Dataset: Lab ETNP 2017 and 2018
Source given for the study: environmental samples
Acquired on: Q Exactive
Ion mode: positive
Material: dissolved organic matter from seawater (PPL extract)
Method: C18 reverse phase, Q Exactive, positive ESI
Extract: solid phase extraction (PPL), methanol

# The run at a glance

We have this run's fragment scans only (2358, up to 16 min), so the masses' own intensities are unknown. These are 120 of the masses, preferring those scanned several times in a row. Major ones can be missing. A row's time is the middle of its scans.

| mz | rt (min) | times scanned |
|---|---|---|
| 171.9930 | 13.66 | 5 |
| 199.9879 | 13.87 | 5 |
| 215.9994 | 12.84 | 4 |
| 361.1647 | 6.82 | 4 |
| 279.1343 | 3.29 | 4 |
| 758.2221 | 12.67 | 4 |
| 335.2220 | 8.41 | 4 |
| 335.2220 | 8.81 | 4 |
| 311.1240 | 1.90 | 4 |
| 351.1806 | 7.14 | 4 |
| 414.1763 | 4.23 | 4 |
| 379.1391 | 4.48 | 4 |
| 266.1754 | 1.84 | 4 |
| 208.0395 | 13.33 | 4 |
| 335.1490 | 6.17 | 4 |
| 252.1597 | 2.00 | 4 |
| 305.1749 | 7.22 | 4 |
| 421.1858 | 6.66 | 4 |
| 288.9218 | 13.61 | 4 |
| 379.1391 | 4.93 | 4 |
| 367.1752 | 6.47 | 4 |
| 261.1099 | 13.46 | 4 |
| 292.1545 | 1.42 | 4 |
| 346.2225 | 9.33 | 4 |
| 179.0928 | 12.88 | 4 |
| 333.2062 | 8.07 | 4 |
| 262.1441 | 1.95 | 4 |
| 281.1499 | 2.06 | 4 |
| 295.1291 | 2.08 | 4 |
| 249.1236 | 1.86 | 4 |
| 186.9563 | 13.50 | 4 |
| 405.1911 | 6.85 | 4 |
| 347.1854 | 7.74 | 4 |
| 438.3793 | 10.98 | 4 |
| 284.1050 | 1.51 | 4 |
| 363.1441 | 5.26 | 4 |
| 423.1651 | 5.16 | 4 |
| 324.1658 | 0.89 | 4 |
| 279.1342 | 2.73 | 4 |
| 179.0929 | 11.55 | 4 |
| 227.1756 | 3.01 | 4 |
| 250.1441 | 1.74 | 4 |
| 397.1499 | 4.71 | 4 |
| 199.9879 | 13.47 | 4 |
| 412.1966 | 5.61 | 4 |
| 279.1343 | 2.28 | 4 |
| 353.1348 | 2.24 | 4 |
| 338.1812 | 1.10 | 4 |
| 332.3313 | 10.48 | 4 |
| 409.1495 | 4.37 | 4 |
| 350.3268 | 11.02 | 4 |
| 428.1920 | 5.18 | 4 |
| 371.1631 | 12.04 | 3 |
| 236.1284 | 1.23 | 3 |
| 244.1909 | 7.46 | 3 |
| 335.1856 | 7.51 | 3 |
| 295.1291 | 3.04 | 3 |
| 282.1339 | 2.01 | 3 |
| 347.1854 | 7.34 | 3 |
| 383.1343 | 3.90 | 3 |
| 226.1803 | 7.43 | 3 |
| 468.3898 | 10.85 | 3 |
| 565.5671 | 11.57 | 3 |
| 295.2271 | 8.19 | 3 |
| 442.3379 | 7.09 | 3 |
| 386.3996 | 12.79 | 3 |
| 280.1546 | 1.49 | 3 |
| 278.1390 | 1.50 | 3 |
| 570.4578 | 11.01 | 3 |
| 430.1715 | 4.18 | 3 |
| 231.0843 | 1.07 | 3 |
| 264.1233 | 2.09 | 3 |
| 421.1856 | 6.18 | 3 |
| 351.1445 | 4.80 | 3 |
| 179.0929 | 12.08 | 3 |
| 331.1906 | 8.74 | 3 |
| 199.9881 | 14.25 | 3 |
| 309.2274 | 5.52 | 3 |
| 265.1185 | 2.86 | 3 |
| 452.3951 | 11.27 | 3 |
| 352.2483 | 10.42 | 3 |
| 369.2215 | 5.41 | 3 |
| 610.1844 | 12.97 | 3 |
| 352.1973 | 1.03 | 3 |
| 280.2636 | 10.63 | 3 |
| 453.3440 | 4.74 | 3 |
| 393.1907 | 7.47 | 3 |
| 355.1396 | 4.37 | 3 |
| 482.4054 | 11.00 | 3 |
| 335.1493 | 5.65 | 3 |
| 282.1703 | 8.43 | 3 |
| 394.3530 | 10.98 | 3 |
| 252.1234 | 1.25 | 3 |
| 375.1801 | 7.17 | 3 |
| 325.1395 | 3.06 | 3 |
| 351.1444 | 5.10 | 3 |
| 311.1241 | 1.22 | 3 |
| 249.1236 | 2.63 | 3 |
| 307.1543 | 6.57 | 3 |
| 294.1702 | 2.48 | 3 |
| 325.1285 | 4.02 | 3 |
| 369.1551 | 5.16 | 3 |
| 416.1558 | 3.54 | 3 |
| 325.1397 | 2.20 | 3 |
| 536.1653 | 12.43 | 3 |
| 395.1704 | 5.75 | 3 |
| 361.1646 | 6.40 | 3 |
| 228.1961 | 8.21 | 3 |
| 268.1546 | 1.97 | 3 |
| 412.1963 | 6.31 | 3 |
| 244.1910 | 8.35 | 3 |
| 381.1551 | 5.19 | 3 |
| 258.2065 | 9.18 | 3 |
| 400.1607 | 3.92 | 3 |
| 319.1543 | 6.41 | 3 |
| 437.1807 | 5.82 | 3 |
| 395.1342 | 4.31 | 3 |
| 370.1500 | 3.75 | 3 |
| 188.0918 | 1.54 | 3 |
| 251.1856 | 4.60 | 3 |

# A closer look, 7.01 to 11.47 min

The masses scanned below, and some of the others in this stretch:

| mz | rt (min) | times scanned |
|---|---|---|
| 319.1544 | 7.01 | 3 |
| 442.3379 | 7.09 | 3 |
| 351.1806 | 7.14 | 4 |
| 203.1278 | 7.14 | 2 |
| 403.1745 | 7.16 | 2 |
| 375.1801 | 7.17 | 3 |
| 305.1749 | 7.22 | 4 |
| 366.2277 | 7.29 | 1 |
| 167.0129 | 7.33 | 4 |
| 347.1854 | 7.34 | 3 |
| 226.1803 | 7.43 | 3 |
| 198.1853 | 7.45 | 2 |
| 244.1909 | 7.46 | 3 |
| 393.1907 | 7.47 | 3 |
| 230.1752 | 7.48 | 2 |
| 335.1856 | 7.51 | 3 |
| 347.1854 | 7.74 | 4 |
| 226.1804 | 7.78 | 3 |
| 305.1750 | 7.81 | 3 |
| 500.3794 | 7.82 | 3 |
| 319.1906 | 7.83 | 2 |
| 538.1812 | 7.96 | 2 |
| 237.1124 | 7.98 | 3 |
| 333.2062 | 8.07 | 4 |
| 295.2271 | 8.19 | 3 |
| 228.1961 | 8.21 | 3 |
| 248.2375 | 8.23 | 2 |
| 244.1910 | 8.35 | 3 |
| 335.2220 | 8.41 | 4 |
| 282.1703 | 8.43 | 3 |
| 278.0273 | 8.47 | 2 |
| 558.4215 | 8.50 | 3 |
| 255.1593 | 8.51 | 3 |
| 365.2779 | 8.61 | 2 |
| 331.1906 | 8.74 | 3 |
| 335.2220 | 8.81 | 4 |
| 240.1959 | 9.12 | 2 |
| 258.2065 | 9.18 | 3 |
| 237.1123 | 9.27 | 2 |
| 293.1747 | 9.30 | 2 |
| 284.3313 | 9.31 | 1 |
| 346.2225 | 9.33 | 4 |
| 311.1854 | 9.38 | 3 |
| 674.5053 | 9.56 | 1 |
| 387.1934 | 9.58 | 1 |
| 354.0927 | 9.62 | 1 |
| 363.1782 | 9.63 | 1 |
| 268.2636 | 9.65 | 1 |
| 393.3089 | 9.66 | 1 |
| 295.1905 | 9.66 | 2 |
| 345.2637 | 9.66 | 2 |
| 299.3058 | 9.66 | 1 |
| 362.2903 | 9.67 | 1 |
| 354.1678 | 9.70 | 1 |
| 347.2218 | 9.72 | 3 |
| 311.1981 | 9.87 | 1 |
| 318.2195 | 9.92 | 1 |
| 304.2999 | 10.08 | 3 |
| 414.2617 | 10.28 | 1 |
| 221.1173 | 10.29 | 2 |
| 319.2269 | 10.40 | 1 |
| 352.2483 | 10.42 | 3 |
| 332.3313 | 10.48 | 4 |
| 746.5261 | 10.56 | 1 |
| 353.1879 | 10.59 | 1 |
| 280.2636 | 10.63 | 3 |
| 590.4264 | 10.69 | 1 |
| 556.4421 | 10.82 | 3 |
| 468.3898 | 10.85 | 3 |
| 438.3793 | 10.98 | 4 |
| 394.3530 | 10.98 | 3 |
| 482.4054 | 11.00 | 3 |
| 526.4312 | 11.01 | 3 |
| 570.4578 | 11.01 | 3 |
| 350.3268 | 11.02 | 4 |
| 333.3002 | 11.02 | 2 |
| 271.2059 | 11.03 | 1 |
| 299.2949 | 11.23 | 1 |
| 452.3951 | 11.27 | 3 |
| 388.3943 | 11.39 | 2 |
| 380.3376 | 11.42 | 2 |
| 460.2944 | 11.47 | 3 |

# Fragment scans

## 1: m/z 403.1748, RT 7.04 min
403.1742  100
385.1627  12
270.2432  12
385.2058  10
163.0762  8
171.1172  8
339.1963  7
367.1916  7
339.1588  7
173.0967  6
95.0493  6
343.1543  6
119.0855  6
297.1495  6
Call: Ion formula probably C22H27O7+. Estimated probability 0.84.
Assigned peaks:
95.0493 C6H7O+
119.0855 C9H11+
163.0762 C10H11O2+
171.1172 C13H15+
173.0967 C12H13O+
297.1495 C19H21O3+ (loss of C3H6O4)
339.1588 C21H23O4+ (loss of CH2O2 + H2O)
343.1543 C20H23O5+ (loss of C2H4O2)
403.1742 C22H27O7+ precursor

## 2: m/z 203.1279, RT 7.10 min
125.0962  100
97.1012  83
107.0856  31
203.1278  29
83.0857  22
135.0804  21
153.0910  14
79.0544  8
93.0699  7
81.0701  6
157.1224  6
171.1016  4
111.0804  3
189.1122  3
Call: Tentatively COC(=O)CCCCCCCC(=O)O or a related isomer (C10H18O4, [M+H]+). Estimated probability 0.52.
Assigned peaks:
79.0544 C6H7+
81.0701 C6H9+ (loss of C4H10O4)
83.0857 C6H11+ (loss of C4H8O4)
93.0699 C7H9+
97.1012 C7H13+ (loss of C3H6O4)
107.0856 C8H11+
125.0962 C8H13O+ (loss of C2H6O3)
135.0804 C9H11O+
153.0910 C9H13O2+
157.1224 C9H17O2+ (loss of CH2O2)
171.1016 C9H15O3+ (loss of CH4O)
203.1278 C10H19O4+ precursor
Possible structures for C10H18O4 [M+H]+ (probability):
COC(=O)CCCCCCCC(=O)O (0.39)
Sebacic acid, O=C(O)CCCCCCCCC(=O)O (0.09)
none of these (0.52)

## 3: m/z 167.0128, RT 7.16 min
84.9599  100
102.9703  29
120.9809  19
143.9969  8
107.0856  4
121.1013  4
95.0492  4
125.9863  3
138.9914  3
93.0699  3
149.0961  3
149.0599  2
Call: Likely inorganic or metal-containing ion. Estimated probability 0.80.

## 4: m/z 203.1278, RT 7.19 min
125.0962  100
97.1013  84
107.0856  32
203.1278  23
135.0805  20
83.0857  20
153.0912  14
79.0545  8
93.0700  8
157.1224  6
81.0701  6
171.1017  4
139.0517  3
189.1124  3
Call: Tentatively COC(=O)CCCCCCCC(=O)O or a related isomer (C10H18O4, [M+H]+). Estimated probability 0.52.
Assigned peaks:
79.0545 C6H7+
81.0701 C6H9+ (loss of C4H10O4)
83.0857 C6H11+ (loss of C4H8O4)
93.0700 C7H9+
97.1013 C7H13+ (loss of C3H6O4)
107.0856 C8H11+
125.0962 C8H13O+ (loss of C2H6O3)
135.0805 C9H11O+
153.0912 C9H13O2+
157.1224 C9H17O2+ (loss of CH2O2)
171.1017 C9H15O3+ (loss of CH4O)
203.1278 C10H19O4+ precursor
Possible structures for C10H18O4 [M+H]+ (probability):
COC(=O)CCCCCCCC(=O)O (0.39)
Sebacic acid, O=C(O)CCCCCCCCC(=O)O (0.09)
none of these (0.52)

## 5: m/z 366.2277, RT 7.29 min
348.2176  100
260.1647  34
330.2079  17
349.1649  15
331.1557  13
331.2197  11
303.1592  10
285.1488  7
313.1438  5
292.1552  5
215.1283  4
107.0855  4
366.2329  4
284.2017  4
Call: Composition C20H32NO5+; not identified further. Estimated probability 0.99.
Assigned peaks:
260.1647 C16H22NO2+ (loss of C4H10O3)
285.1488 C18H21O3+
292.1552 C16H22NO4+ (loss of C4H10O)
303.1592 C18H23O4+
330.2079 C20H28NO3+ (loss of 2 H2O)
348.2176 C20H30NO4+ (loss of H2O)

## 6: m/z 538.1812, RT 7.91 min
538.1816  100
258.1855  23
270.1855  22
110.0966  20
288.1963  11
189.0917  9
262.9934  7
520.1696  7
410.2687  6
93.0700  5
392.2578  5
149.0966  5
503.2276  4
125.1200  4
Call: Neutral losses: H2O to 520.1696. Fragments with one fitting formula: 149.0966 C10H13O+, 110.0966 C7H12N+, 93.0700 C7H9+.

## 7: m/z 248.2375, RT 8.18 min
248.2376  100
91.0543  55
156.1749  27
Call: [M]+ of C17H30N; best candidate, uncertain: Benzyl-dimethyl-octylammonium, CCCCCCCC[N+](C)(C)Cc1ccccc1. Estimated probability 0.64.
Assigned peaks:
91.0543 C7H7+ (loss of C10H23N)
156.1749 C10H22N+ (loss of C7H8)
248.2376 C17H30N+ precursor
Possible structures for C17H30N [M]+ (probability):
Benzyl-dimethyl-octylammonium, CCCCCCCC[N+](C)(C)Cc1ccccc1 (0.64)
none of these (0.36)

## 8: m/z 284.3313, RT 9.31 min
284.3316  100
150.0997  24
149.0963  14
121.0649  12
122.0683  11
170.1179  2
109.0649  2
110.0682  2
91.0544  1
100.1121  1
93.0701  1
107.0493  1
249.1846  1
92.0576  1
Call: Fragments with one fitting formula: 100.1121 C6H14N+.

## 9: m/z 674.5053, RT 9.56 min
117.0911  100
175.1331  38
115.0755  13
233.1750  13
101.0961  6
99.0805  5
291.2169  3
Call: [M+NH4]+ of C33H68O12, probably PPG (11), CC(O)COC(C)COC(C)COC(C)COC(C)COC(C)COC(C)COC(C)COC(C)COC(C)COC(C)CO. Estimated probability 0.71. Likely class: Organooxygen compounds.
Assigned peaks:
99.0805 C6H11O+
101.0961 C6H13O+
115.0755 C6H11O2+
117.0911 C6H13O2+
175.1331 C9H19O3+
233.1750 C12H25O4+
Possible structures for C33H68O12 [M+NH4]+ (probability):
PPG (11), CC(O)COC(C)COC(C)COC(C)COC(C)COC(C)COC(C)COC(C)COC(C)COC(C)COC(C)CO (0.71)
none of these (0.29)

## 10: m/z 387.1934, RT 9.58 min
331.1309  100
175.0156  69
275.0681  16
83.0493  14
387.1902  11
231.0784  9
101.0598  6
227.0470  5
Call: Ion formula probably C21H27N2O5+. A better scan would help confirm this.

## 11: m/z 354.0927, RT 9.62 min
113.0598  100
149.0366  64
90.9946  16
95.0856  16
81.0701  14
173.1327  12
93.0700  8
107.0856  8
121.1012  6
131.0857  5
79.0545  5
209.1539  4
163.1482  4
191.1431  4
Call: Candidate ion formulas, none certain: C17H21ClNO3S+, score 0.38. Fragments with one fitting formula: 131.0857 C10H11+, 121.1012 C9H13+, 113.0598 C6H9O2+, 107.0856 C8H11+, 95.0856 C7H11+, 93.0700 C7H9+, 81.0701 C6H9+.

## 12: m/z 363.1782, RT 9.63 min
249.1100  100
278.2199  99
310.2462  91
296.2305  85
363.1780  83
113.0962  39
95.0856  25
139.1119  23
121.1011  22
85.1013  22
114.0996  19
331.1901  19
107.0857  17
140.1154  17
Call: Composition C18H28NaO6+; not identified further. A better scan would help confirm this.

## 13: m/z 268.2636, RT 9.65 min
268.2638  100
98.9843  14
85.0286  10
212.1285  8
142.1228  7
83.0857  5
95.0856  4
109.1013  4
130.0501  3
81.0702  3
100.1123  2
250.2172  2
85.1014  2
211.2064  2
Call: Composition C17H34NO+; not identified further. A better scan would help confirm this.

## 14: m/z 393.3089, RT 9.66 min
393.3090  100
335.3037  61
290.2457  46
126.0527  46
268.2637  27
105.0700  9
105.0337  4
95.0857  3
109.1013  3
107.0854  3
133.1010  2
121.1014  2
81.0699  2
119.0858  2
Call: Tentatively Myristamidopropyl betaine, CCCCCCCCCCCCCC(=O)NCCC[N+](C)(C)CC(=O)[O-] or a related isomer (C21H42N2O3, [M+Na]+). Estimated probability 0.66.
Assigned peaks:
95.0857 C7H11+
105.0337 C7H5O+
105.0700 C8H9+
107.0854 C8H11+
109.1013 C8H13+
126.0527 C4H9NNaO2+
268.2637 C17H34NO+ (loss of C4H8NNaO2)
290.2457 C17H33NNaO+ (loss of C4H9NO2)
335.3037 C19H40N2NaO+ (loss of C2H2O2)
393.3090 C21H42N2NaO3+ precursor

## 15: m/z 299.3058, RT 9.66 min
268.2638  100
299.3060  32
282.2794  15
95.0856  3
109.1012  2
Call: Tentatively N-[3-(methylamino)propyl]tetradecanamide, CCCCCCCCCCCCCC(=O)NCCCNC or a related isomer (C18H38N2O, [M+H]+). Estimated probability 0.66.
Assigned peaks:
268.2638 C17H34NO+ (loss of CH5N)
282.2794 C18H36NO+ (loss of NH3)
299.3060 C18H39N2O+ precursor

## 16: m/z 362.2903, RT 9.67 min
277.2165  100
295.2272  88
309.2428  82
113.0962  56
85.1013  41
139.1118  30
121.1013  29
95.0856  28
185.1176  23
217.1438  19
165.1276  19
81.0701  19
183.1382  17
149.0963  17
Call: Tentatively the lipid FA 18:1;O3 methyl ester (C19H36O5, [M+NH4]+). Estimated probability 0.56.
Assigned peaks:
81.0701 C6H9+
85.1013 C6H13+
95.0856 C7H11+
113.0962 C7H13O+
121.1013 C9H13+
139.1118 C9H15O+
149.0963 C10H13O+
165.1276 C11H17O+
183.1382 C11H19O2+
185.1176 C10H17O3+
217.1438 C11H21O4+ (loss of C8H19NO)
277.2165 C18H29O2+
295.2272 C18H31O3+
309.2428 C19H33O3+ (loss of 2 H2O + NH3)

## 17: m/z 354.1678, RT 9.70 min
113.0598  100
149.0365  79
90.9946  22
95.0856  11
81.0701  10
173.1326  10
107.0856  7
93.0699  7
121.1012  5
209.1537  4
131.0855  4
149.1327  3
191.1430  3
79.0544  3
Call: Candidate ion formulas, none certain: C14H29NO7P+, score 0.68. Assuming C14H29NO7P+: fragments: 209.1537 C13H21O2+, 173.1326 C13H17+, 149.0365 C5H10O3P+, 121.1012 C9H13+, 113.0598 C6H9O2+, 107.0856 C8H11+, 95.0856 C7H11+, 93.0699 C7H9+, 81.0701 C6H9+.

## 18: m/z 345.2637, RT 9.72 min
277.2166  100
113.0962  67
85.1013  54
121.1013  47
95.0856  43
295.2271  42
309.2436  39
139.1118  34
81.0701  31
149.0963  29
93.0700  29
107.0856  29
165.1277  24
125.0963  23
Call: Comes out with scan 16, and the two masses fit one molecule, C19H36O5, as [M+NH4]+ there and [M+H]+ here. Tentatively the lipid FA 18:1;O3 methyl ester (C19H36O5, [M+H]+). Estimated probability 0.54.
Assigned peaks:
81.0701 C6H9+
85.1013 C6H13+
93.0700 C7H9+
95.0856 C7H11+
107.0856 C8H11+
113.0962 C7H13O+
121.1013 C9H13+
125.0963 C8H13O+
139.1118 C9H15O+
149.0963 C10H13O+
165.1277 C11H17O+
277.2166 C18H29O2+
295.2271 C18H31O3+
309.2436 C19H33O3+ (loss of 2 H2O)

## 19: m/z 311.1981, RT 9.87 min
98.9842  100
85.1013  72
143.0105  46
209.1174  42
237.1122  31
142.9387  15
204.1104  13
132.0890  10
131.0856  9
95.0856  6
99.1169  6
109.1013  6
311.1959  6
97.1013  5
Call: Fragments with one fitting formula: 131.0856 C10H11+, 109.1013 C8H13+, 99.1169 C7H15+, 97.1013 C7H13+, 95.0856 C7H11+, 85.1013 C6H13+.

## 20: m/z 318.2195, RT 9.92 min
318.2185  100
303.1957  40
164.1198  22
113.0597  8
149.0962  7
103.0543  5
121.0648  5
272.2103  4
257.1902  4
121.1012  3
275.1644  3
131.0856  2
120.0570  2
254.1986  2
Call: Ion formula probably C18H28N3O2+.

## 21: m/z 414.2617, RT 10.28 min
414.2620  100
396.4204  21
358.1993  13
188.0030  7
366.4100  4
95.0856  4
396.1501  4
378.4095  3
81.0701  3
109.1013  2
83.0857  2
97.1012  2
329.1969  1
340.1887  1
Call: Composition C23H37NNaO4+; not identified further. Another ion of the same compound would help confirm this.

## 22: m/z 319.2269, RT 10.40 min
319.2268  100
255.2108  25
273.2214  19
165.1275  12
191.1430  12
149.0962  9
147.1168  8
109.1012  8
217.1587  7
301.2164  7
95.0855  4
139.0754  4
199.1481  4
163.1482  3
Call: Level 3: related to the [M+H-H2O]+ ion of 7-hydroxy-1,4a-dimethyl-9-oxo-7-propan-2-yl-2,3,4,4b,5,6,10,10a-octahydrophenanthrene-1-carboxylic acid, CC(C)C1(O)C=C2C(=O)CC3C(C)(C(=O)O)CCCC3(C)C2CC1, with +H2 (+2.0157 Da). That gives C20H31O3+. Most simply two more hydrogens (a reduced form), position undetermined. The formula is firmer than the structure.
Assigned peaks:
95.0855 C7H11+
109.1012 C8H13+
139.0754 C8H11O2+ (loss of C12H20O)
147.1168 C11H15+ (loss of C9H16O3)
149.0962 C10H13O+ (loss of C10H18O2)
163.1482 C12H19+ (loss of C8H12O3)
165.1275 C11H17O+ (loss of C9H14O2)
191.1430 C13H19O+ (loss of C7H12O2)
199.1481 C15H19+ (loss of C5H12O3)
217.1587 C15H21O+ (loss of C5H10O2)
255.2108 C19H27+ (loss of CH2O2 + H2O)
273.2214 C19H29O+ (loss of CH2O2)
301.2164 C20H29O2+ (loss of H2O)
319.2268 C20H31O3+ precursor

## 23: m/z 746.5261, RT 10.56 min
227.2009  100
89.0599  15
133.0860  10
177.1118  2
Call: C36H76NO14+; most likely C36H72O14 as [M+NH4]+. No structure assigned. Estimated probability 0.95.
Assigned peaks:
89.0599 C4H9O2+
133.0860 C6H13O3+
227.2009 C14H27O2+
Possible structures for C36H72O14 [M+NH4]+ (probability):
CCCCCCCCCCCC(=O)OCCOCCOCCOCCOCCOCCOCCOCCOCCOCCOCCOCCO (0.54)
none of these (0.46)

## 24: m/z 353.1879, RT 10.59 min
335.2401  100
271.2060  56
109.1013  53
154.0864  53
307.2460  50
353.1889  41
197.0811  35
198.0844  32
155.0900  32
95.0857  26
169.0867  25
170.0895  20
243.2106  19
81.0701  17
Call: Fragments with one fitting formula: 169.0867 C9H13O3+, 154.0864 C8H12NO2+, 109.1013 C8H13+, 95.0857 C7H11+, 81.0701 C6H9+.

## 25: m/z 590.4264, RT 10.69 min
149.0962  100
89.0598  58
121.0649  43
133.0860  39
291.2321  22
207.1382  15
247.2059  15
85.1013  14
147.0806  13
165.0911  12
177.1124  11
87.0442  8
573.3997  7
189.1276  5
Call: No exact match. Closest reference: Nonoxynol-9, CCCCCCCCCc1ccc(OCCOCCOCCOCCOCCOCCOCCOCCOCCO)cc1 ([M+NH4]+ 634.4525), shifted by -44.0262 (-C2H4O). Ion C31H60NO9+, neutral C31H56O9. The link is tentative.
Assigned peaks:
85.1013 C6H13+
87.0442 C4H7O2+
121.0649 C8H9O+
147.0806 C10H11O+
149.0962 C10H13O+
165.0911 C10H13O2+
247.2059 C17H27O+
291.2321 C19H31O2+
573.3997 C31H57O9+ (loss of NH3)

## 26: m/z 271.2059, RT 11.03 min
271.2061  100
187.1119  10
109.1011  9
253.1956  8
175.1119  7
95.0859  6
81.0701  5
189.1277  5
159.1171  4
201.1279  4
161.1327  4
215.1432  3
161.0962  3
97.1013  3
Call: Composition C19H27O+; not identified further. Estimated probability 1.00.
Assigned peaks:
81.0701 C6H9+ (loss of C13H18O)
95.0859 C7H11+ (loss of C12H16O)
97.1013 C7H13+ (loss of C12H14O)
109.1011 C8H13+ (loss of C11H14O)
159.1171 C12H15+ (loss of C7H12O)
161.0962 C11H13O+ (loss of C8H14)
161.1327 C12H17+ (loss of C7H10O)
175.1119 C12H15O+ (loss of C7H12)
187.1119 C13H15O+ (loss of C6H12)
189.1277 C13H17O+ (loss of C6H10)
201.1279 C14H17O+ (loss of C5H10)
215.1432 C15H19O+ (loss of C4H8)
253.1956 C19H25+ (loss of H2O)
271.2061 C19H27O+ precursor

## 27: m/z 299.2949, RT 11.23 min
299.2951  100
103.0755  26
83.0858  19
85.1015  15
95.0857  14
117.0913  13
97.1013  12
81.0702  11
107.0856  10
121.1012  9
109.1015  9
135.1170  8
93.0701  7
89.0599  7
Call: Tentatively Methyl stearate, CCCCCCCCCCCCCCCCCC(=O)OC or a related isomer (C19H38O2, [M+H]+). Estimated probability 0.50.
Assigned peaks:
81.0702 C6H9+
83.0858 C6H11+
85.1015 C6H13+
93.0701 C7H9+
95.0857 C7H11+
97.1013 C7H13+
103.0755 C5H11O2+ (loss of C14H28)
107.0856 C8H11+
109.1015 C8H13+
117.0913 C6H13O2+ (loss of C13H26)
121.1012 C9H13+
135.1170 C10H15+
299.2951 C19H39O2+ precursor
Possible structures for C19H38O2 [M+H]+ (probability):
Methyl stearate, CCCCCCCCCCCCCCCCCC(=O)OC (0.25)
none of these (0.75)

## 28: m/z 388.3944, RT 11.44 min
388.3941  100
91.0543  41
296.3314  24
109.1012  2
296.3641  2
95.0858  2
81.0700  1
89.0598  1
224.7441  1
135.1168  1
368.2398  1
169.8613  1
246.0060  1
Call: [M]+ of C27H50N; probably N-Benzyldimethylstearyl ammonium, CCCCCCCCCCCCCCCCCC[N+](C)(C)Cc1ccccc1 or a near isomer. Estimated probability 0.74.
Assigned peaks:
91.0543 C7H7+
109.1012 C8H13+
296.3314 C20H42N+ (loss of C7H8)
388.3941 C27H50N+ precursor

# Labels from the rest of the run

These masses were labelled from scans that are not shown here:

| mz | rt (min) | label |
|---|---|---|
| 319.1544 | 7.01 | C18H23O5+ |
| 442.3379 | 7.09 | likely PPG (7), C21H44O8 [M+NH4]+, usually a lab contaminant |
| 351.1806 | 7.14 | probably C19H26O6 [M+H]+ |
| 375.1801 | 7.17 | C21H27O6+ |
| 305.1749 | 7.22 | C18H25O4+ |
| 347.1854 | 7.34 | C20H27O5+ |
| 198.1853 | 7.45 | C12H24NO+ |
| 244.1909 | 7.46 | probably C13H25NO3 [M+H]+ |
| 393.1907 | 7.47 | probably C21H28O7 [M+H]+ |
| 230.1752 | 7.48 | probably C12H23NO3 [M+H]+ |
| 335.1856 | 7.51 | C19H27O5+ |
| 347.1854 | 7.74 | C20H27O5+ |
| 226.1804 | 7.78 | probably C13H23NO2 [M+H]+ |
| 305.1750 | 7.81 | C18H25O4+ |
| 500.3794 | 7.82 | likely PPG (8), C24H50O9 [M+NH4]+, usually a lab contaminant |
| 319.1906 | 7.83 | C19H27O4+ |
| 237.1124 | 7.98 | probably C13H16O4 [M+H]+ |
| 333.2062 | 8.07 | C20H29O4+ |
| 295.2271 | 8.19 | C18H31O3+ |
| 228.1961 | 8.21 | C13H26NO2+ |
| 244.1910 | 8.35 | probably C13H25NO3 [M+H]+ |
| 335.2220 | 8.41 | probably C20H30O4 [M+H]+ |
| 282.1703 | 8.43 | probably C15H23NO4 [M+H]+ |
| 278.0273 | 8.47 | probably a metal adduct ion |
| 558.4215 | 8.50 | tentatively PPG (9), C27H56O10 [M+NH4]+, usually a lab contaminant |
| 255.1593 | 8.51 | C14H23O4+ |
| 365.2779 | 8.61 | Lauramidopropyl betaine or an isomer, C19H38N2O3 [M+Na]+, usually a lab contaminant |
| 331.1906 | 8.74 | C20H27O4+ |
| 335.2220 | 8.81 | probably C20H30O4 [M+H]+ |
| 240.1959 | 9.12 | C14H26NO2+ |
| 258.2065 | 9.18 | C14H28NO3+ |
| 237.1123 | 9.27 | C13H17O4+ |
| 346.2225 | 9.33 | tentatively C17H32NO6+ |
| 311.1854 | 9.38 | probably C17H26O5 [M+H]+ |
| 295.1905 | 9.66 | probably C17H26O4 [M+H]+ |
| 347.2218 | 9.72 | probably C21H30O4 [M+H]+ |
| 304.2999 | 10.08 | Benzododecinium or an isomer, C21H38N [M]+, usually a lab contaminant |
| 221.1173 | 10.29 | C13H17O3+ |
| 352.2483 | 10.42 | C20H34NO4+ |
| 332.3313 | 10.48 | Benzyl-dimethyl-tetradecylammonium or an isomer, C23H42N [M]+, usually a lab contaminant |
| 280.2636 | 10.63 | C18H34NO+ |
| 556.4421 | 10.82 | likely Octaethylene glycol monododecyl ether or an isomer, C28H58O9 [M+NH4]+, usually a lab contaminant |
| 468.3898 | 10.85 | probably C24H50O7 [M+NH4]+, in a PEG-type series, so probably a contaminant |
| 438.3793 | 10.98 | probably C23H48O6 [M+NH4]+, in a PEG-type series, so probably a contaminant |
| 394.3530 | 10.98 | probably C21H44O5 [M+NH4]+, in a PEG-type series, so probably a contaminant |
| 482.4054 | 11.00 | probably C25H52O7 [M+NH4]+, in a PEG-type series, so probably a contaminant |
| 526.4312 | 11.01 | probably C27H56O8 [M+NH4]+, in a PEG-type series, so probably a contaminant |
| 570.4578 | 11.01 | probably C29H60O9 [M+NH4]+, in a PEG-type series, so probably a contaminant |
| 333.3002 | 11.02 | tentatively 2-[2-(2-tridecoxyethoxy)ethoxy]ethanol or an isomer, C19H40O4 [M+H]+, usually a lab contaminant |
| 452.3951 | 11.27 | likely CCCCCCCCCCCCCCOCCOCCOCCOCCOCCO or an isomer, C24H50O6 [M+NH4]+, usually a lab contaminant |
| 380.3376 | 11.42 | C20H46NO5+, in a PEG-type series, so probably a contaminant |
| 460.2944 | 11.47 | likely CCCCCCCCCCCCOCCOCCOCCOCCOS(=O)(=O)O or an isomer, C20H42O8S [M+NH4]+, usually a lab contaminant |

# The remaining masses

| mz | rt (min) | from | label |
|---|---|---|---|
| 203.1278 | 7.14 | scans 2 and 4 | tentatively COC(=O)CCCCCCCC(=O)O or an isomer, C10H18O4 [M+H]+ |
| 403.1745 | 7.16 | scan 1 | tentatively C22H27O7+ |
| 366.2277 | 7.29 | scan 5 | C20H32NO5+ |
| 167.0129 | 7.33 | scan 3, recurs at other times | probably an inorganic or metal-containing ion (perhaps background, or a peak's tail) |
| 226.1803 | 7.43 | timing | probably [M+H-H2O]+ of the molecule that gives 244.1909 (C13H25NO3) |
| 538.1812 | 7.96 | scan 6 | unlabelled |
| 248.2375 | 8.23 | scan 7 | tentatively Benzyl-dimethyl-octylammonium, C17H30N [M]+, usually a lab contaminant |
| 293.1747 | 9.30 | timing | probably [M+H-H2O]+ of the molecule that gives 311.1854 (C17H26O5) |
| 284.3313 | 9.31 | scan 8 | unlabelled |
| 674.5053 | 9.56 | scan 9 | likely PPG (11), C33H68O12 [M+NH4]+, usually a lab contaminant |
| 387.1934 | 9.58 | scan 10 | tentatively C21H27N2O5+ |
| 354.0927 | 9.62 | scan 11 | unlabelled |
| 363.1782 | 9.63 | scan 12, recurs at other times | probably C18H28NaO6+ (perhaps background, or a peak's tail) |
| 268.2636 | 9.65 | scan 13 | probably C17H34NO+ |
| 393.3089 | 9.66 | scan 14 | tentatively Myristamidopropyl betaine or an isomer, C21H42N2O3 [M+Na]+, usually a lab contaminant |
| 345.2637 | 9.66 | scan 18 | tentatively FA 18:1;O3 methyl ester, C19H36O5 [M+H]+ |
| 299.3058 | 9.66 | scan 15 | tentatively N-[3-(methylamino)propyl]tetradecanamide or an isomer, C18H38N2O [M+H]+, usually a lab contaminant |
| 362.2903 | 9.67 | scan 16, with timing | probably [M+NH4]+ of the molecule that gives 345.2637 (tentatively FA 18:1;O3 methyl ester) |
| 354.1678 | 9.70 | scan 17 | unlabelled |
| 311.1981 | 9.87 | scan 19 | unlabelled |
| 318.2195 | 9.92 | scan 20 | tentatively C18H28N3O2+ |
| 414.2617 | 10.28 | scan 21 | probably C23H37NNaO4+ |
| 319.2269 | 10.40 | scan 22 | C20H31O3+ |
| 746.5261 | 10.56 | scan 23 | probably C36H72O14 [M+NH4]+ |
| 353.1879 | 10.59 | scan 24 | unlabelled |
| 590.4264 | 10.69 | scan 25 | probably C31H56O9 [M+NH4]+, in a PEG-type series, so probably a contaminant |
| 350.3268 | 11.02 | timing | probably [M+NH4]+ of the molecule that gives 333.3002 (tentatively 2-[2-(2-tridecoxyethoxy)ethoxy]ethanol or an isomer), usually a lab contaminant |
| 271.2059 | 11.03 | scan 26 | C19H27O+ |
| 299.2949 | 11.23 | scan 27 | tentatively Methyl stearate or an isomer, C19H38O2 [M+H]+ |
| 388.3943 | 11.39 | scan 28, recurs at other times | likely N-Benzyldimethylstearyl ammonium or an isomer, C27H50N [M]+, usually a lab contaminant (perhaps background, or a peak's tail) |

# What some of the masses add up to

- At 7.46 min, 2 masses probably come from one molecule, C13H25NO3: 244.1909 [M+H]+ and 226.1803 [M+H-H2O]+.
- At 9.38 min, 2 masses probably come from one molecule, C17H26O5: 311.1854 [M+H]+ and 293.1747 [M+H-H2O]+.
- At 9.66 min, 2 masses probably come from one molecule, tentatively FA 18:1;O3 methyl ester (C19H36O5): 345.2637 [M+H]+ and 362.2903 [M+NH4]+.
- At 11.02 min, 2 masses probably come from one molecule, tentatively 2-[2-(2-tridecoxyethoxy)ethoxy]ethanol or an isomer (C19H40O4), usually a lab contaminant: 333.3002 [M+H]+ and 350.3268 [M+NH4]+.